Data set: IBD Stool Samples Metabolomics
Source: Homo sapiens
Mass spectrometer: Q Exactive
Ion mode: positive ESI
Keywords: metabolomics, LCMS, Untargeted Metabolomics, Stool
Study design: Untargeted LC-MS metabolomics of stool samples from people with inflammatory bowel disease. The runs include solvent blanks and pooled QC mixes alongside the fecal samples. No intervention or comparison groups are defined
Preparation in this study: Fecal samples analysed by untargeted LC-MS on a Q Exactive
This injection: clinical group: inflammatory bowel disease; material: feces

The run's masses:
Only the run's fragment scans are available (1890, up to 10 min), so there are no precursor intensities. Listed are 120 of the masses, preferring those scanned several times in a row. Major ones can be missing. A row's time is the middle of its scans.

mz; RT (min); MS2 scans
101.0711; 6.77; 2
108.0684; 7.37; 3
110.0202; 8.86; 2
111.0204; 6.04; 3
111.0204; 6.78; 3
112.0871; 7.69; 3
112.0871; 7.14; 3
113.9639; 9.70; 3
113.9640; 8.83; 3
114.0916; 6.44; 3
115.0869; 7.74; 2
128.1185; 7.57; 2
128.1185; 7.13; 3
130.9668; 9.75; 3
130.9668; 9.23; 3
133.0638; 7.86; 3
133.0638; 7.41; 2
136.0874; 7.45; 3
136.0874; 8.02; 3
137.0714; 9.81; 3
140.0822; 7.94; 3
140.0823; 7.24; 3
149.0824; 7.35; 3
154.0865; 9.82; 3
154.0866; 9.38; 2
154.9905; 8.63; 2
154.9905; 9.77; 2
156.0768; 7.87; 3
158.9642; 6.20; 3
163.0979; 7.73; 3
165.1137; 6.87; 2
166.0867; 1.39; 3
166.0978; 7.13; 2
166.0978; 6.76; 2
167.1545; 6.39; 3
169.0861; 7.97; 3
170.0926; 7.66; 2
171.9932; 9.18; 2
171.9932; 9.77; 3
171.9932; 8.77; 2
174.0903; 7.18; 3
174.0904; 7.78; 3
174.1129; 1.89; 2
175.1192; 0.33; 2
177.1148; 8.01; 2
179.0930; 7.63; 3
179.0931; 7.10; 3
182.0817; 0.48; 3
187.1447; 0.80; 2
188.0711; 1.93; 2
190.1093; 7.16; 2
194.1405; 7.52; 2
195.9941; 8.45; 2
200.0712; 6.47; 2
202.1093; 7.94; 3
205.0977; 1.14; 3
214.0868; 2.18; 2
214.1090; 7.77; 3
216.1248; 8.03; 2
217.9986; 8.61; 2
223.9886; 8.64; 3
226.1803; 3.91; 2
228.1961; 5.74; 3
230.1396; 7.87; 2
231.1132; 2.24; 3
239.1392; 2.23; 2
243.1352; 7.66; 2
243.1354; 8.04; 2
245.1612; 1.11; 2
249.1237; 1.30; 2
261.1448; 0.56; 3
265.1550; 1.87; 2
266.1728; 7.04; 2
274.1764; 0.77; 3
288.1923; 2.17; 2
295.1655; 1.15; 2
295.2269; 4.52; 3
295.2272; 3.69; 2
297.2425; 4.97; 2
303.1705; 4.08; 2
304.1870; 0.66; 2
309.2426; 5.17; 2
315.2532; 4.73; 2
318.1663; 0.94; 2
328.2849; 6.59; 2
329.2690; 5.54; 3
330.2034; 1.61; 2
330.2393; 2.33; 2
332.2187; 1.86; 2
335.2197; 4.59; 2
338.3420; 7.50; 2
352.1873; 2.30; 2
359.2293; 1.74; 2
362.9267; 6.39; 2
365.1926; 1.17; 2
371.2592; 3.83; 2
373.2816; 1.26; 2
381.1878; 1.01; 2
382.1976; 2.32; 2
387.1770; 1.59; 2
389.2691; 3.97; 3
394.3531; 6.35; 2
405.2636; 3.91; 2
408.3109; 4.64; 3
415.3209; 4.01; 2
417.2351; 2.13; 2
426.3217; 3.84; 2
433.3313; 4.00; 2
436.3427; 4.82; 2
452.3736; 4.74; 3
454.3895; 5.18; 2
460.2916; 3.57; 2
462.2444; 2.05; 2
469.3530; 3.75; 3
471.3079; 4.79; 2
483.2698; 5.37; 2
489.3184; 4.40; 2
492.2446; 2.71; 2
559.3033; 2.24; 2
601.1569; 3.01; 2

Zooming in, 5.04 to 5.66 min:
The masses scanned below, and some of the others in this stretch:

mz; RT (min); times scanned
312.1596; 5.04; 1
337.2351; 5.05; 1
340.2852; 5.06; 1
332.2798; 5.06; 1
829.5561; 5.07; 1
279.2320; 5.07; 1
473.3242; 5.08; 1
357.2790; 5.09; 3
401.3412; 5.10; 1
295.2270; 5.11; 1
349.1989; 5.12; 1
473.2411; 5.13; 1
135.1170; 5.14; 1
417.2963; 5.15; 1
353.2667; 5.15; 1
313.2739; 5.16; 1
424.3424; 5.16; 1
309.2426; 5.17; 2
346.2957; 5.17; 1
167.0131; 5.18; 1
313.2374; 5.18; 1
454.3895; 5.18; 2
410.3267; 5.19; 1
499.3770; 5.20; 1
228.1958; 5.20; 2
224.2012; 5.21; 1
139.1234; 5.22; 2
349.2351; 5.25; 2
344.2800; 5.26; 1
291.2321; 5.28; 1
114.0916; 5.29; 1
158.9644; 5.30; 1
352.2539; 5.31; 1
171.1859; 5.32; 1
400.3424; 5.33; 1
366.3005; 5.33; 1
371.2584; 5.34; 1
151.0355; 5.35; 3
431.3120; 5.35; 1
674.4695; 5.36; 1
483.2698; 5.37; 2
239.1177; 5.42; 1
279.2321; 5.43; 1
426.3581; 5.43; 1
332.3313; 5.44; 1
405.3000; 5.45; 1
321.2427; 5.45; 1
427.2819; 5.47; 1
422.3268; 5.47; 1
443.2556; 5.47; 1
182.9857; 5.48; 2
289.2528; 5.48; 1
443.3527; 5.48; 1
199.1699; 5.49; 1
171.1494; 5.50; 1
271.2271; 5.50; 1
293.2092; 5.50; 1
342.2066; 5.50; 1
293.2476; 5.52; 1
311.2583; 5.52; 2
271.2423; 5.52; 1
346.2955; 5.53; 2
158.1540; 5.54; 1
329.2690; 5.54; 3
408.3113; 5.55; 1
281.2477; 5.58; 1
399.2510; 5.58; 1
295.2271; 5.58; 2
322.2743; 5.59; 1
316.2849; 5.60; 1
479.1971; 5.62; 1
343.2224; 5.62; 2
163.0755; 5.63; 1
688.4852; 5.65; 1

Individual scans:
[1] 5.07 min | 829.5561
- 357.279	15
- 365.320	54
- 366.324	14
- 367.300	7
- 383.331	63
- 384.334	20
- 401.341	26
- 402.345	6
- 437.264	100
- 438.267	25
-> Not annotated.

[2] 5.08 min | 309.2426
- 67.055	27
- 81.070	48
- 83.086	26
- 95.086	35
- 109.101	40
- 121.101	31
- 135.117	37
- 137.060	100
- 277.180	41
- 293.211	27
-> Tentatively the lipid FA 19:3;O (C19H32O3, [M+H]+). Estimated probability 0.51.
Annotated peaks:
- 67.055: C5H7+
- 81.070: C6H9+
- 83.086: C6H11+
- 95.086: C7H11+
- 109.101: C8H13+
- 121.101: C9H13+
- 135.117: C10H15+
- 137.060: C8H9O2+
- 293.211: C18H29O3+

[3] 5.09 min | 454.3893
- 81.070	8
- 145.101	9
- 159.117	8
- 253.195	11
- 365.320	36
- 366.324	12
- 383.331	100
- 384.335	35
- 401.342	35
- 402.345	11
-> 5beta-cholestane-3alpha,7alpha,12alpha,26-tetrol, CC(CO)CCCC(C)C1CCC2C3C(O)CC4CC(O)CCC4(C)C3CC(O)C12C or a close isomer (C27H48O4, [M+NH4]+). Estimated probability 0.92.
Ranked candidates for C27H48O4 [M+NH4]+:
- 0.41 5beta-cholestane-3alpha,7alpha,12alpha,26-tetrol, CC(CO)CCCC(C)C1CCC2C3C(O)CC4CC(O)CCC4(C)C3CC(O)C12C
- 0.05 5beta-Cholestane-3alpha,7alpha,12alpha,23-tetrol, CC(C)CC(O)CC(C)C1CCC2C3C(O)CC4CC(O)CCC4(C)C3CC(O)C12C
- 0.04 Cholestane-3,7,12,25-tetrol, CC(CCCC(C)(C)O)C1CCC2C3C(O)CC4CC(O)CCC4(C)C3CC(O)C12C
- 0.04 5alpha-Cholestane-3alpha,7alpha,16alpha,26-tetrol, CC(CO)CCCC(C)C1C(O)CC2C3C(O)CC4CC(O)CCC4(C)C3CCC21C
- 0.03 5beta-cholestane-3alpha,7alpha,12alpha,24-tetrol, CC(C)C(O)CCC(C)C1CCC2C3C(O)CC4CC(O)CCC4(C)C3CC(O)C12C
- 0.43 other
Annotated peaks:
- 81.070: C6H9+
- 145.101: C11H13+
- 159.117: C12H15+
- 365.320: C27H41+
- 383.331: C27H43O+
- 401.342: C27H45O2+

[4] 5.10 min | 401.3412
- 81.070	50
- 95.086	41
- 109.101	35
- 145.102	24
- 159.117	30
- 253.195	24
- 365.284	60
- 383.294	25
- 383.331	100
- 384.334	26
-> Ion formula C27H45O2+; adduct and structure open. Estimated probability 0.99. Likely class: Steroids and steroid derivatives.
Ranked candidates for C27H44O2 [M+H]+:
- 0.08 cholesta-5,7-dien-3beta,25-diol, CC(CCCC(C)(C)O)C1CCC2C3=CC=C4CC(O)CCC4(C)C3CCC21C
- 0.06 Calcidiol, C=C1CCC(O)CC1=CC=C1CCCC2(C)C1CCC2C(C)CCCC(C)(C)O
- 0.04 CC(CO)CCCC(C)C1CCC2C3=CCC4CC(=O)CCC4(C)C3CCC21C
- 0.82 other
Annotated peaks:
- 81.070: C6H9+
- 95.086: C7H11+
- 109.101: C8H13+
- 145.102: C11H13+
- 159.117: C12H15+
- 383.331: C27H43O+

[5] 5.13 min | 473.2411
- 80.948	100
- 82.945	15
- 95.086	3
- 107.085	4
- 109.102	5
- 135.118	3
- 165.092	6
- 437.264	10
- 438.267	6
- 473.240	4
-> Precursor loses HCl to 437.264. Low-mass fragments fit 165.092 C10H13O2+.

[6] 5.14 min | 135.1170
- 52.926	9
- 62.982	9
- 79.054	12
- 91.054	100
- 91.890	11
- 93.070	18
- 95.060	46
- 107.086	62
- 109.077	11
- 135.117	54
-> Ion formula C10H15+; adduct and structure open. May be an in-source fragment. Estimated probability 1.00.
Annotated peaks:
- 79.054: C6H7+
- 91.054: C7H7+
- 93.070: C7H9+
- 107.086: C8H11+
- 135.117: C10H15+ precursor

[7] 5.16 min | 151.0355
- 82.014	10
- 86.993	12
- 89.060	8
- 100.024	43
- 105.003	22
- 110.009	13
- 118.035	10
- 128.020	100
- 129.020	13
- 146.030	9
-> Reads as magnesium adduct ion (MgC5H7N2O2+). Estimated probability 0.79.

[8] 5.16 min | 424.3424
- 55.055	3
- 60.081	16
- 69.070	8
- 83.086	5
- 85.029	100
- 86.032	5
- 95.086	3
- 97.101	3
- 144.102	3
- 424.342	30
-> Ion formula C25H46NO4+; adduct and structure open. Estimated probability 1.00. Likely class: Fatty Acyls.
Annotated peaks:
- 60.081: C3H10N+
- 69.070: C5H9+
- 83.086: C6H11+
- 85.029: C4H5O2+
- 424.342: C25H46NO4+ precursor

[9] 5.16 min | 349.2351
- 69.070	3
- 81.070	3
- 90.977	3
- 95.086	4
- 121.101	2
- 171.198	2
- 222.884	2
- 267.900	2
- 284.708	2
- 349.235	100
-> Likely formula C19H34O4 ([M+Na]+, ion C19H34NaO4+). Another ion of the same compound would help confirm this. Estimated probability 0.73.
Annotated peaks:
- 69.070: C5H9+
- 81.070: C6H9+
- 95.086: C7H11+
- 121.101: C9H13+
- 349.235: C19H34NaO4+ precursor

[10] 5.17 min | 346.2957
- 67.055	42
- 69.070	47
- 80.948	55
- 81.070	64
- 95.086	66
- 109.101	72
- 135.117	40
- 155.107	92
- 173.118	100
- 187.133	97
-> Tentative composition C19H40NO4+. Estimated probability 0.55.
Annotated peaks:
- 67.055: C5H7+
- 69.070: C5H9+
- 81.070: C6H9+
- 95.086: C7H11+
- 109.101: C8H13+
- 135.117: C10H15+
- 155.107: C9H15O2+
- 173.118: C9H17O3+
- 187.133: C10H19O3+

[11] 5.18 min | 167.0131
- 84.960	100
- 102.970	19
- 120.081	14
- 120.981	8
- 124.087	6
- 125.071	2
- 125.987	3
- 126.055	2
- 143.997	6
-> Reads as calcium adduct ion (CaC5H7N2O2+). Estimated probability 0.86.

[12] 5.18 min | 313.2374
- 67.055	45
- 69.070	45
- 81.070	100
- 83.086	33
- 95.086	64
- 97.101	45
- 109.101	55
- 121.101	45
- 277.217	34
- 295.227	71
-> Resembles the [M+H-H2O]+ spectrum of FA 18:2;O (m/z 279.2319); the precursor differs by +H2O2. 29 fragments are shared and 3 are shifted. Ion formula C18H33O4+. Suggests two hydroxyls across a double bond. The link is tentative.
Annotated peaks:
- 67.055: C5H7+
- 69.070: C5H9+
- 81.070: C6H9+
- 83.086: C6H11+
- 95.086: C7H11+
- 97.101: C7H13+
- 109.101: C8H13+
- 121.101: C9H13+
- 277.217: C18H29O2+
- 295.227: C18H31O3+

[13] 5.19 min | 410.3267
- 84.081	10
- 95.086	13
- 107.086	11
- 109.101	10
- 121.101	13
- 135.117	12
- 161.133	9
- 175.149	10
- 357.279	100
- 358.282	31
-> Likely formula C24H40O4 ([M+NH4]+, ion C24H44NO4+). Estimated probability 0.91. Likely class: Steroids and steroid derivatives.
Ranked candidates for C24H40O4 [M+NH4]+:
- 0.09 CC(CCC(=O)O)C1CCC2C3CCC4CC(O)CCC4(C)C3C(O)CC12C
- 0.06 ChenoDeoxyCholic acid, CC(CCC(=O)O)C1CCC2C3C(O)CC4CC(O)CCC4(C)C3CCC12C
- 0.05 Hyodeoxycholic acid, CC(CCC(=O)O)C1CCC2C3CC(O)C4CC(O)CCC4(C)C3CCC12C
- 0.05 Deoxycholic acid, CC(CCC(=O)O)C1CCC2C3CCC4CC(O)CCC4(C)C3CC(O)C12C
- 0.75 other
Annotated peaks:
- 95.086: C7H11+
- 107.086: C8H11+
- 109.101: C8H13+
- 121.101: C9H13+
- 135.117: C10H15+
- 161.133: C12H17+
- 175.149: C13H19+
- 357.279: C24H37O2+

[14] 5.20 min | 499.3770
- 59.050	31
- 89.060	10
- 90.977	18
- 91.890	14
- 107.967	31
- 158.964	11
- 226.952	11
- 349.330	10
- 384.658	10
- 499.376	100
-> Tentative composition C30H52NaO4+. This scan alone may not settle the call.

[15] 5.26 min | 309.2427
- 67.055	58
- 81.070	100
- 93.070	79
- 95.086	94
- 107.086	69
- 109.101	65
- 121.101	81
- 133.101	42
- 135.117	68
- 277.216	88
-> Tentatively the lipid FA 18:3;O methyl ester (C19H32O3, [M+H]+). Estimated probability 0.62.
Annotated peaks:
- 67.055: C5H7+
- 81.070: C6H9+
- 93.070: C7H9+
- 95.086: C7H11+
- 107.086: C8H11+
- 109.101: C8H13+
- 121.101: C9H13+
- 133.101: C10H13+
- 135.117: C10H15+
- 277.216: C18H29O2+

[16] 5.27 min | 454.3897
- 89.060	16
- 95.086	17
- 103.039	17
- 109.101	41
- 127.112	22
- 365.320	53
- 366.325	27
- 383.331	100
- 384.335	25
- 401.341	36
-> Likely formula C27H48O4 ([M+NH4]+, ion C27H52NO4+). Estimated probability 0.95.
Ranked candidates for C27H48O4 [M+NH4]+:
- 0.11 Cholestane-3,7,12,25-tetrol, CC(CCCC(C)(C)O)C1CCC2C3C(O)CC4CC(O)CCC4(C)C3CC(O)C12C
- 0.08 5beta-cholestane-3alpha,7alpha,12alpha,26-tetrol, CC(CO)CCCC(C)C1CCC2C3C(O)CC4CC(O)CCC4(C)C3CC(O)C12C
- 0.05 5beta-cholestane-3alpha,7alpha,12alpha,24-tetrol, CC(C)C(O)CCC(C)C1CCC2C3C(O)CC4CC(O)CCC4(C)C3CC(O)C12C
- 0.03 5beta-Cholestane-3alpha,7alpha,12alpha,23-tetrol, CC(C)CC(O)CC(C)C1CCC2C3C(O)CC4CC(O)CCC4(C)C3CC(O)C12C
- 0.73 other
Annotated peaks:
- 95.086: C7H11+
- 103.039: C4H7O3+
- 109.101: C8H13+
- 127.112: C8H15O+
- 365.320: C27H41+
- 383.331: C27H43O+
- 401.341: C27H45O2+

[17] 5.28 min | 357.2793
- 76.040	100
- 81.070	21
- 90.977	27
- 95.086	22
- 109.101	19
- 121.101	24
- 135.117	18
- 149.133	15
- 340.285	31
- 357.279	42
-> Tentative composition C24H37O2+. Estimated probability 0.83.
Annotated peaks:
- 81.070: C6H9+
- 95.086: C7H11+
- 109.101: C8H13+
- 121.101: C9H13+
- 135.117: C10H15+
- 149.133: C11H17+
- 357.279: C24H37O2+ precursor

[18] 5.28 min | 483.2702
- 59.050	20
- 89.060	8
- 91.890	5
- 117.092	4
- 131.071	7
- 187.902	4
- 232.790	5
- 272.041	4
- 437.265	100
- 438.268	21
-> Precursor loses CH2O2 to 437.265. Ranked ion formulas (unconfirmed): C24H39N2O8+, score 0.88. Top candidate: [M+H]+ of C24H38N2O8. Under C24H39N2O8+: fragments: 437.265 C23H37N2O6+, 131.071 C6H11O3+, 89.060 C4H9O2+, 59.050 C3H7O+.

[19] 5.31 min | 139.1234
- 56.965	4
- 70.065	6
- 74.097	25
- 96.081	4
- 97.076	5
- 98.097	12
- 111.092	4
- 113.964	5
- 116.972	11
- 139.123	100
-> Tentative composition C8H15N2+. This spectrum alone may not be enough to confirm it. Estimated probability 0.73.
Annotated peaks:
- 70.065: C4H8N+
- 74.097: C4H12N+
- 96.081: C6H10N+
- 97.076: C5H9N2+
- 98.097: C6H12N+
- 111.092: C6H11N2+
- 139.123: C8H15N2+ precursor

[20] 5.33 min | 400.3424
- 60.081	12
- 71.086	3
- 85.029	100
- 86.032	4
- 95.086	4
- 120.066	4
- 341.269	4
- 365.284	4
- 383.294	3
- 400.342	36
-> Level 3: CAR 16:0 | C23H45NO4 | [M+H]+. The spectrum gives chain length, not branching or attachment site.
Annotated peaks:
- 60.081: C3H10N+
- 85.029: C4H5O2+
- 341.269: C20H37O4+
- 400.342: C23H46NO4+ precursor

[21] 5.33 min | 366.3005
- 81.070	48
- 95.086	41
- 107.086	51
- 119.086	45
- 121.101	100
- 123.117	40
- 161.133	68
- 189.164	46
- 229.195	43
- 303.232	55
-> Likely formula C22H36O3 ([M+NH4]+, ion C22H40NO3+). Estimated probability 0.74.
Annotated peaks:
- 81.070: C6H9+
- 95.086: C7H11+
- 107.086: C8H11+
- 119.086: C9H11+
- 121.101: C9H13+
- 123.117: C9H15+
- 161.133: C12H17+
- 189.164: C14H21+
- 303.232: C20H31O2+

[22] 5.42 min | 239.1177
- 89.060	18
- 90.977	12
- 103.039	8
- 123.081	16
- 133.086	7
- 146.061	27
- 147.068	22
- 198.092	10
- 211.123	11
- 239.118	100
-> Tentative composition C15H15N2O+. This scan alone may not settle the call. Estimated probability 0.67.
Annotated peaks:
- 123.081: C8H11O+
- 146.061: C9H8NO+
- 147.068: C9H9NO+•
- 198.092: C13H12NO+
- 211.123: C14H15N2+
- 239.118: C15H15N2O+ precursor

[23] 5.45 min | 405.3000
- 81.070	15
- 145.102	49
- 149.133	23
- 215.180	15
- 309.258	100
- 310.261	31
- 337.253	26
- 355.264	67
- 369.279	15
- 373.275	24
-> C25H40O4, seen as [M+H]+. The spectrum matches methyl (3alpha)-3-hydroxy-12-oxocholan-24-oate, COC(=O)CCC(C)C1CCC2C3CCC4CC(O)CCC4(C)C3CC(=O)C12C (MSI level 2).
Annotated peaks:
- 81.070: C6H9+
- 145.102: C11H13+
- 149.133: C11H17+
- 215.180: C16H23+
- 309.258: C23H33+
- 337.253: C24H33O+
- 355.264: C24H35O2+
- 369.279: C25H37O2+
- 373.275: C24H37O3+

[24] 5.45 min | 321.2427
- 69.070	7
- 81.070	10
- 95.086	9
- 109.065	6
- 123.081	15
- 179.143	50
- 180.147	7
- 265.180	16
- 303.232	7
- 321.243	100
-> Ion formula C20H33O3+; adduct and structure open. Estimated probability 1.00.
Annotated peaks:
- 69.070: C5H9+
- 81.070: C6H9+
- 95.086: C7H11+
- 109.065: C7H9O+
- 123.081: C8H11O+
- 179.143: C12H19O+
- 265.180: C16H25O3+
- 303.232: C20H31O2+
- 321.243: C20H33O3+ precursor

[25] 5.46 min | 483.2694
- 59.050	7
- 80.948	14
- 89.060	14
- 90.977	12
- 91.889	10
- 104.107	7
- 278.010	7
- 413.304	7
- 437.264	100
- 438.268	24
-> Precursor loses CH2O2 to 437.264. Low-mass fragments fit 104.107 C5H14NO+, 89.060 C4H9O2+, 59.050 C3H7O+.

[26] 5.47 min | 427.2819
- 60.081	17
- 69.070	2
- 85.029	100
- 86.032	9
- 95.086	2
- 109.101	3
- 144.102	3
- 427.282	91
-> Appears at about the same time as scan 23, and together they fit one molecule, C25H40O4, as [M+H]+ there and [M+Na]+ here. methyl (3alpha)-3-hydroxy-12-oxocholan-24-oate, COC(=O)CCC(C)C1CCC2C3CCC4CC(O)CCC4(C)C3CC(=O)C12C or a close isomer (C25H40O4, [M+Na]+). Another ion of the same compound would help confirm this. Estimated probability 0.91.
Annotated peaks:
- 85.029: C4H5O2+
- 427.282: C25H40NaO4+ precursor

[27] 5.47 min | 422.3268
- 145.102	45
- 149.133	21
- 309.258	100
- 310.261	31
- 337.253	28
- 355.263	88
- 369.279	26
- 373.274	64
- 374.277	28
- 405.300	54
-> Comes out with scan 23, and together they fit one molecule, C25H40O4, as [M+H]+ there and [M+NH4]+ here. So this ion is probably C25H44NO4+.
Annotated peaks:
- 145.102: C11H13+
- 149.133: C11H17+
- 309.258: C23H33+
- 337.253: C24H33O+
- 355.263: C24H35O2+
- 369.279: C25H37O2+
- 373.274: C24H37O3+
- 405.300: C25H41O4+

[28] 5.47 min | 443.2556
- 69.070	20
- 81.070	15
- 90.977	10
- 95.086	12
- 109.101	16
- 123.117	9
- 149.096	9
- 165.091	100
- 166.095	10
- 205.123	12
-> Appears at about the same time as scan 23, and together they fit one molecule, C25H40O4, as [M+H]+ there and [M+K]+ here. [M+K]+ of C25H40O4; a weak lead is methyl (3alpha)-3-hydroxy-12-oxocholan-24-oate, COC(=O)CCC(C)C1CCC2C3CCC4CC(O)CCC4(C)C3CC(=O)C12C or something close to it. Another ion of the same compound would help confirm this. Estimated probability 0.69.
Annotated peaks:
- 69.070: C5H9+
- 81.070: C6H9+
- 95.086: C7H11+
- 109.101: C8H13+
- 123.117: C9H15+
- 149.096: C10H13O+
- 165.091: C10H13O2+
- 205.123: C13H17O2+

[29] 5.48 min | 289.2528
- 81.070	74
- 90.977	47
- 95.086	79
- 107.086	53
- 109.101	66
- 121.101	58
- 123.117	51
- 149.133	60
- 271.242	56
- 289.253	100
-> Ion formula C20H33O+; adduct and structure open. Estimated probability 1.00.
Annotated peaks:
- 81.070: C6H9+
- 95.086: C7H11+
- 107.086: C8H11+
- 109.101: C8H13+
- 121.101: C9H13+
- 123.117: C9H15+
- 149.133: C11H17+
- 271.242: C20H31+
- 289.253: C20H33O+ precursor

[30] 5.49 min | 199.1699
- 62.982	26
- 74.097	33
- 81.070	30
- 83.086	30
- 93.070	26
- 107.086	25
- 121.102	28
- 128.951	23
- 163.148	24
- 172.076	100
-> Likely formula C12H22O2 ([M+H]+, ion C12H23O2+). Estimated probability 0.94.
Annotated peaks:
- 81.070: C6H9+
- 83.086: C6H11+
- 93.070: C7H9+
- 107.086: C8H11+
- 121.102: C9H13+
- 163.148: C12H19+

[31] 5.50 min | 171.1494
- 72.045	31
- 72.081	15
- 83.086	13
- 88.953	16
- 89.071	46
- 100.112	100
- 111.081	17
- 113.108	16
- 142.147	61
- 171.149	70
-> Likely formula C9H18N2O ([M+H]+, ion C9H19N2O+). Estimated probability 0.81.
Annotated peaks:
- 72.045: C3H6NO+
- 72.081: C4H10N+
- 83.086: C6H11+
- 89.071: C3H9N2O+
- 100.112: C6H14N+
- 111.081: C7H11O+
- 113.108: C6H13N2+
- 171.149: C9H19N2O+ precursor

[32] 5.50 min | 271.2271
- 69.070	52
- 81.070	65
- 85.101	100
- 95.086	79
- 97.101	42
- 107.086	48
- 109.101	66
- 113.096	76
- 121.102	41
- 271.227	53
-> Ion formula C16H31O3+; adduct and structure open. Estimated probability 1.00. Likely class: Fatty Acyls.
Annotated peaks:
- 69.070: C5H9+
- 81.070: C6H9+
- 85.101: C6H13+
- 95.086: C7H11+
- 97.101: C7H13+
- 107.086: C8H11+
- 109.101: C8H13+
- 113.096: C7H13O+
- 121.102: C9H13+
- 271.227: C16H31O3+ precursor

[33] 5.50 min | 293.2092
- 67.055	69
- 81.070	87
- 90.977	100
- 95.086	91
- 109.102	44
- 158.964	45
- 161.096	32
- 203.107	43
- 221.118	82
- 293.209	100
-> Low-mass fragments fit 109.102 C8H13+, 95.086 C7H11+, 81.070 C6H9+, 67.055 C5H7+.

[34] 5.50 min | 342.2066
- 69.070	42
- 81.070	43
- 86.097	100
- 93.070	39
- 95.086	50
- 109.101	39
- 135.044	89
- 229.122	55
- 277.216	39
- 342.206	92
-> Ion formula C21H28NO3+; adduct and structure open. Estimated probability 0.98. Likely class: Benzodioxoles.
Annotated peaks:
- 69.070: C5H9+
- 81.070: C6H9+
- 86.097: C5H12N+
- 93.070: C7H9+
- 95.086: C7H11+
- 109.101: C8H13+
- 135.044: C8H7O2+
- 229.122: C15H17O2+
- 342.206: C21H28NO3+ precursor

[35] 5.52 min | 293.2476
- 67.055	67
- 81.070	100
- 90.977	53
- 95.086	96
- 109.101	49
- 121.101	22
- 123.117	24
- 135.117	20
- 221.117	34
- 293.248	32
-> Tentatively the lipid FA 18:3 methyl ester (C19H32O2, [M+H]+). Estimated probability 0.82.
Annotated peaks:
- 67.055: C5H7+
- 81.070: C6H9+
- 95.086: C7H11+
- 109.101: C8H13+
- 121.101: C9H13+
- 123.117: C9H15+
- 135.117: C10H15+
- 293.248: C19H33O2+ precursor

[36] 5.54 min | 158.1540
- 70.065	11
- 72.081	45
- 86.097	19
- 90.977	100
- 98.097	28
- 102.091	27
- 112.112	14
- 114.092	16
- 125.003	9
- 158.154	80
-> Likely formula C9H19NO ([M+H]+, ion C9H20NO+). Estimated probability 0.86.
Ranked candidates for C9H19NO [M+H]+:
- 0.11 N-(2-methylpropyl)pentanamide, CCCCC(=O)NCC(C)C
- 0.08 3-methyl-N-(2-methylpropyl)butanamide, CC(C)CNC(=O)CC(C)C
- 0.04 N,N-dibutylformamide, CCCCN(C=O)CCCC
- 0.77 other
Annotated peaks:
- 70.065: C4H8N+
- 72.081: C4H10N+
- 86.097: C5H12N+
- 98.097: C6H12N+
- 102.091: C5H12NO+
- 112.112: C7H14N+
- 114.092: C6H12NO+
- 158.154: C9H20NO+ precursor

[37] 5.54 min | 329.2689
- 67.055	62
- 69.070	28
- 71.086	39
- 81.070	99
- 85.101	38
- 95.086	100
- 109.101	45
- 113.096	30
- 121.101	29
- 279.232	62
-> Likely formula C19H36O4 ([M+H]+, ion C19H37O4+). Estimated probability 0.84.
Annotated peaks:
- 67.055: C5H7+
- 69.070: C5H9+
- 71.086: C5H11+
- 81.070: C6H9+
- 85.101: C6H13+
- 95.086: C7H11+
- 109.101: C8H13+
- 113.096: C7H13O+
- 121.101: C9H13+
- 279.232: C18H31O2+

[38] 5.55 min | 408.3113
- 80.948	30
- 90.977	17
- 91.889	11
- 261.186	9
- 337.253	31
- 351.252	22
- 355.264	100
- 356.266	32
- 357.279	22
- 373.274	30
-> Likely formula C24H38O4 ([M+NH4]+, ion C24H42NO4+). Estimated probability 0.91.
Annotated peaks:
- 261.186: C17H25O2+
- 337.253: C24H33O+
- 355.264: C24H35O2+
- 373.274: C24H37O3+

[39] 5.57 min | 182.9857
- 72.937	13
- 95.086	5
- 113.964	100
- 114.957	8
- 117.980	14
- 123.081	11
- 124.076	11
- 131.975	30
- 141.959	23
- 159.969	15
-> Reads as inorganic or metal-containing ion. Estimated probability 0.80.

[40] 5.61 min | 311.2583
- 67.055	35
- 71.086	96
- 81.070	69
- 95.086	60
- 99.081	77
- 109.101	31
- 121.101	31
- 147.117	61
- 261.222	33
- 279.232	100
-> Comes out with scan 37, and together they fit one molecule, C19H36O4, as [M+H]+ there and [M+H-H2O]+ here. That would make the ion C19H35O3+.
Annotated peaks:
- 67.055: C5H7+
- 71.086: C5H11+
- 81.070: C6H9+
- 95.086: C7H11+
- 99.081: C6H11O+
- 109.101: C8H13+
- 121.101: C9H13+
- 147.117: C11H15+
- 261.222: C18H29O+
- 279.232: C18H31O2+

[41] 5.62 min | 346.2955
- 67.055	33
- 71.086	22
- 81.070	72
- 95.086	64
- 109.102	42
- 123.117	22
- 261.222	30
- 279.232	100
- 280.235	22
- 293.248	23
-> Comes out with scan 37, and together they fit one molecule, C19H36O4, as [M+H]+ there and [M+NH4]+ here. Tentatively the lipid FA 19:1;O2 (C19H36O4, [M+NH4]+). Estimated probability 0.68.
Annotated peaks:
- 67.055: C5H7+
- 71.086: C5H11+
- 81.070: C6H9+
- 95.086: C7H11+
- 109.102: C8H13+
- 123.117: C9H15+
- 261.222: C18H29O+
- 279.232: C18H31O2+
- 293.248: C19H33O2+

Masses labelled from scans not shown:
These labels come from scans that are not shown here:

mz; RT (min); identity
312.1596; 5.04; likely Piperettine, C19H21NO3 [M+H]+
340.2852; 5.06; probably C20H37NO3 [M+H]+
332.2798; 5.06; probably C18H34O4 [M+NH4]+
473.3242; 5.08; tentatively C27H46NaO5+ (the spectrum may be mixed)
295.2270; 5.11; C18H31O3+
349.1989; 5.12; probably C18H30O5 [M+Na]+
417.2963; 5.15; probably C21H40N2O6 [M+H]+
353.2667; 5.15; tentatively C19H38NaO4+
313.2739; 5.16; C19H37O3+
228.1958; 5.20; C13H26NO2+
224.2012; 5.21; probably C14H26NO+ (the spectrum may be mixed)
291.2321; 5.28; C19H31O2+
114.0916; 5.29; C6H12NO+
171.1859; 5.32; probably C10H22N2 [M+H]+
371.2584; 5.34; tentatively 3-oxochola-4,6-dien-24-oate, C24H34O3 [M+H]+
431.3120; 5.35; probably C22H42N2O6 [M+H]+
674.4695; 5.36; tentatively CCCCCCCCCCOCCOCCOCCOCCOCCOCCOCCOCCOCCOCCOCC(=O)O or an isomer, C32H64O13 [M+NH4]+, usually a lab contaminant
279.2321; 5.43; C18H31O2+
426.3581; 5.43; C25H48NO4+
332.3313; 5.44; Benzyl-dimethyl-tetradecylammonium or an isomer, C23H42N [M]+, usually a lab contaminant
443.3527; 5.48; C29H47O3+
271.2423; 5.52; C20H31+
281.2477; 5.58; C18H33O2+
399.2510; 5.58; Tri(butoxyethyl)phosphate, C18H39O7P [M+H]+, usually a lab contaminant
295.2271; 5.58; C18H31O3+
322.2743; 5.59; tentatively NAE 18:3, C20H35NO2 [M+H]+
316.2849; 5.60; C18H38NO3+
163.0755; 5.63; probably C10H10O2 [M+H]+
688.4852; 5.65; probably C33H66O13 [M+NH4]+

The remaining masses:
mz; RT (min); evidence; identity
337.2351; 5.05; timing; probably [M+Na]+ of the molecule that gives 332.2798 (C18H34O4)
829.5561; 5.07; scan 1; unassigned
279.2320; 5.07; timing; probably [M+H-2H2O]+ of the molecule that gives 332.2798 (C18H34O4)
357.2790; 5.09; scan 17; tentatively C24H37O2+
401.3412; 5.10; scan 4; C27H45O2+
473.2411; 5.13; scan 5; unassigned
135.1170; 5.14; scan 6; C10H15+
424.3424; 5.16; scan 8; C25H46NO4+
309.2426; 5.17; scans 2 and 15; tentatively FA 19:3;O, C19H32O3 [M+H]+
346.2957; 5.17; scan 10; tentatively C19H40NO4+
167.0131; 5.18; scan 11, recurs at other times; probably a calcium adduct ion (perhaps background, or a peak's tail)
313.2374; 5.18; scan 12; C18H33O4+
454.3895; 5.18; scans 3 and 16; 5beta-cholestane-3alpha,7alpha,12alpha,26-tetrol or an isomer, C27H48O4 [M+NH4]+
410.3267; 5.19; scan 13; probably C24H40O4 [M+NH4]+
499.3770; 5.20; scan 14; tentatively C30H52NaO4+
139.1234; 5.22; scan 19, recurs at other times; tentatively C8H15N2+ (perhaps background, or a peak's tail)
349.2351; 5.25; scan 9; probably C19H34O4 [M+Na]+
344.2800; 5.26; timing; probably [M+NH4]+ of the molecule that gives 349.2351 (C19H34O4)
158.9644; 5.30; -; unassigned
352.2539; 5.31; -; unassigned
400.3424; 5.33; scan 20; CAR 16:0, C23H45NO4 [M+H]+
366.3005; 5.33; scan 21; probably C22H36O3 [M+NH4]+
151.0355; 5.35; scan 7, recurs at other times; probably a magnesium adduct ion (perhaps background, or a peak's tail)
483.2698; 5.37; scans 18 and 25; unassigned
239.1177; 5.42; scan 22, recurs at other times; tentatively C15H15N2O+ (perhaps background, or a peak's tail)
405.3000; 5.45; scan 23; putatively methyl (3alpha)-3-hydroxy-12-oxocholan-24-oate, C25H40O4 [M+H]+
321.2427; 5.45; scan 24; C20H33O3+
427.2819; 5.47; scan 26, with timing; probably [M+Na]+ of the molecule that gives 405.3000 (C25H40O4)
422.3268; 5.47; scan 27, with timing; probably [M+NH4]+ of the molecule that gives 405.3000 (C25H40O4)
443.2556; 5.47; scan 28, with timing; probably [M+K]+ of the molecule that gives 405.3000 (C25H40O4)
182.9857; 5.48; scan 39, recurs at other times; probably an inorganic or metal-containing ion (perhaps background, or a peak's tail)
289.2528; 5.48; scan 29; C20H33O+
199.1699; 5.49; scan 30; probably C12H22O2 [M+H]+
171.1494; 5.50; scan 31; probably C9H18N2O [M+H]+
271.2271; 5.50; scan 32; C16H31O3+
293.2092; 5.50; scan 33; unassigned
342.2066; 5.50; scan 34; C21H28NO3+
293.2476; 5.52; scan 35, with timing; tentatively FA 18:3 methyl ester, C19H32O2 [M+H]+, though it may just be [M+H-2H2O]+ of the molecule that gives 346.2955 (tentatively FA 19:1;O2)
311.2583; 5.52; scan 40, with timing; probably [M+H-H2O]+ of the molecule that gives 346.2955 (tentatively FA 19:1;O2)
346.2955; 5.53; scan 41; tentatively FA 19:1;O2, C19H36O4 [M+NH4]+
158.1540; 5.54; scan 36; probably C9H19NO [M+H]+
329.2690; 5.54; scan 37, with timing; probably [M+H]+ of the molecule that gives 346.2955 (tentatively FA 19:1;O2)
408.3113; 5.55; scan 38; probably C24H38O4 [M+NH4]+
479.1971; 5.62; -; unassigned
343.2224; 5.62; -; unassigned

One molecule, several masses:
- At 5.06 min, 3 masses probably come from one molecule, C18H34O4: 332.2798 [M+NH4]+, 337.2351 [M+Na]+ and 279.2320 [M+H-2H2O]+.
- At 5.25 min, 2 masses probably come from one molecule, C19H34O4: 349.2351 [M+Na]+ and 344.2800 [M+NH4]+.
- At 5.45 min, 4 masses probably come from one molecule, putatively methyl (3alpha)-3-hydroxy-12-oxocholan-24-oate (C25H40O4): 405.3000 [M+H]+, 427.2819 [M+Na]+, 422.3268 [M+NH4]+ and 443.2556 [M+K]+.
- At 5.53 min, 3 masses probably come from one molecule, tentatively FA 19:1;O2 (C19H36O4): 346.2955 [M+NH4]+, 329.2690 [M+H]+ and 311.2583 [M+H-H2O]+.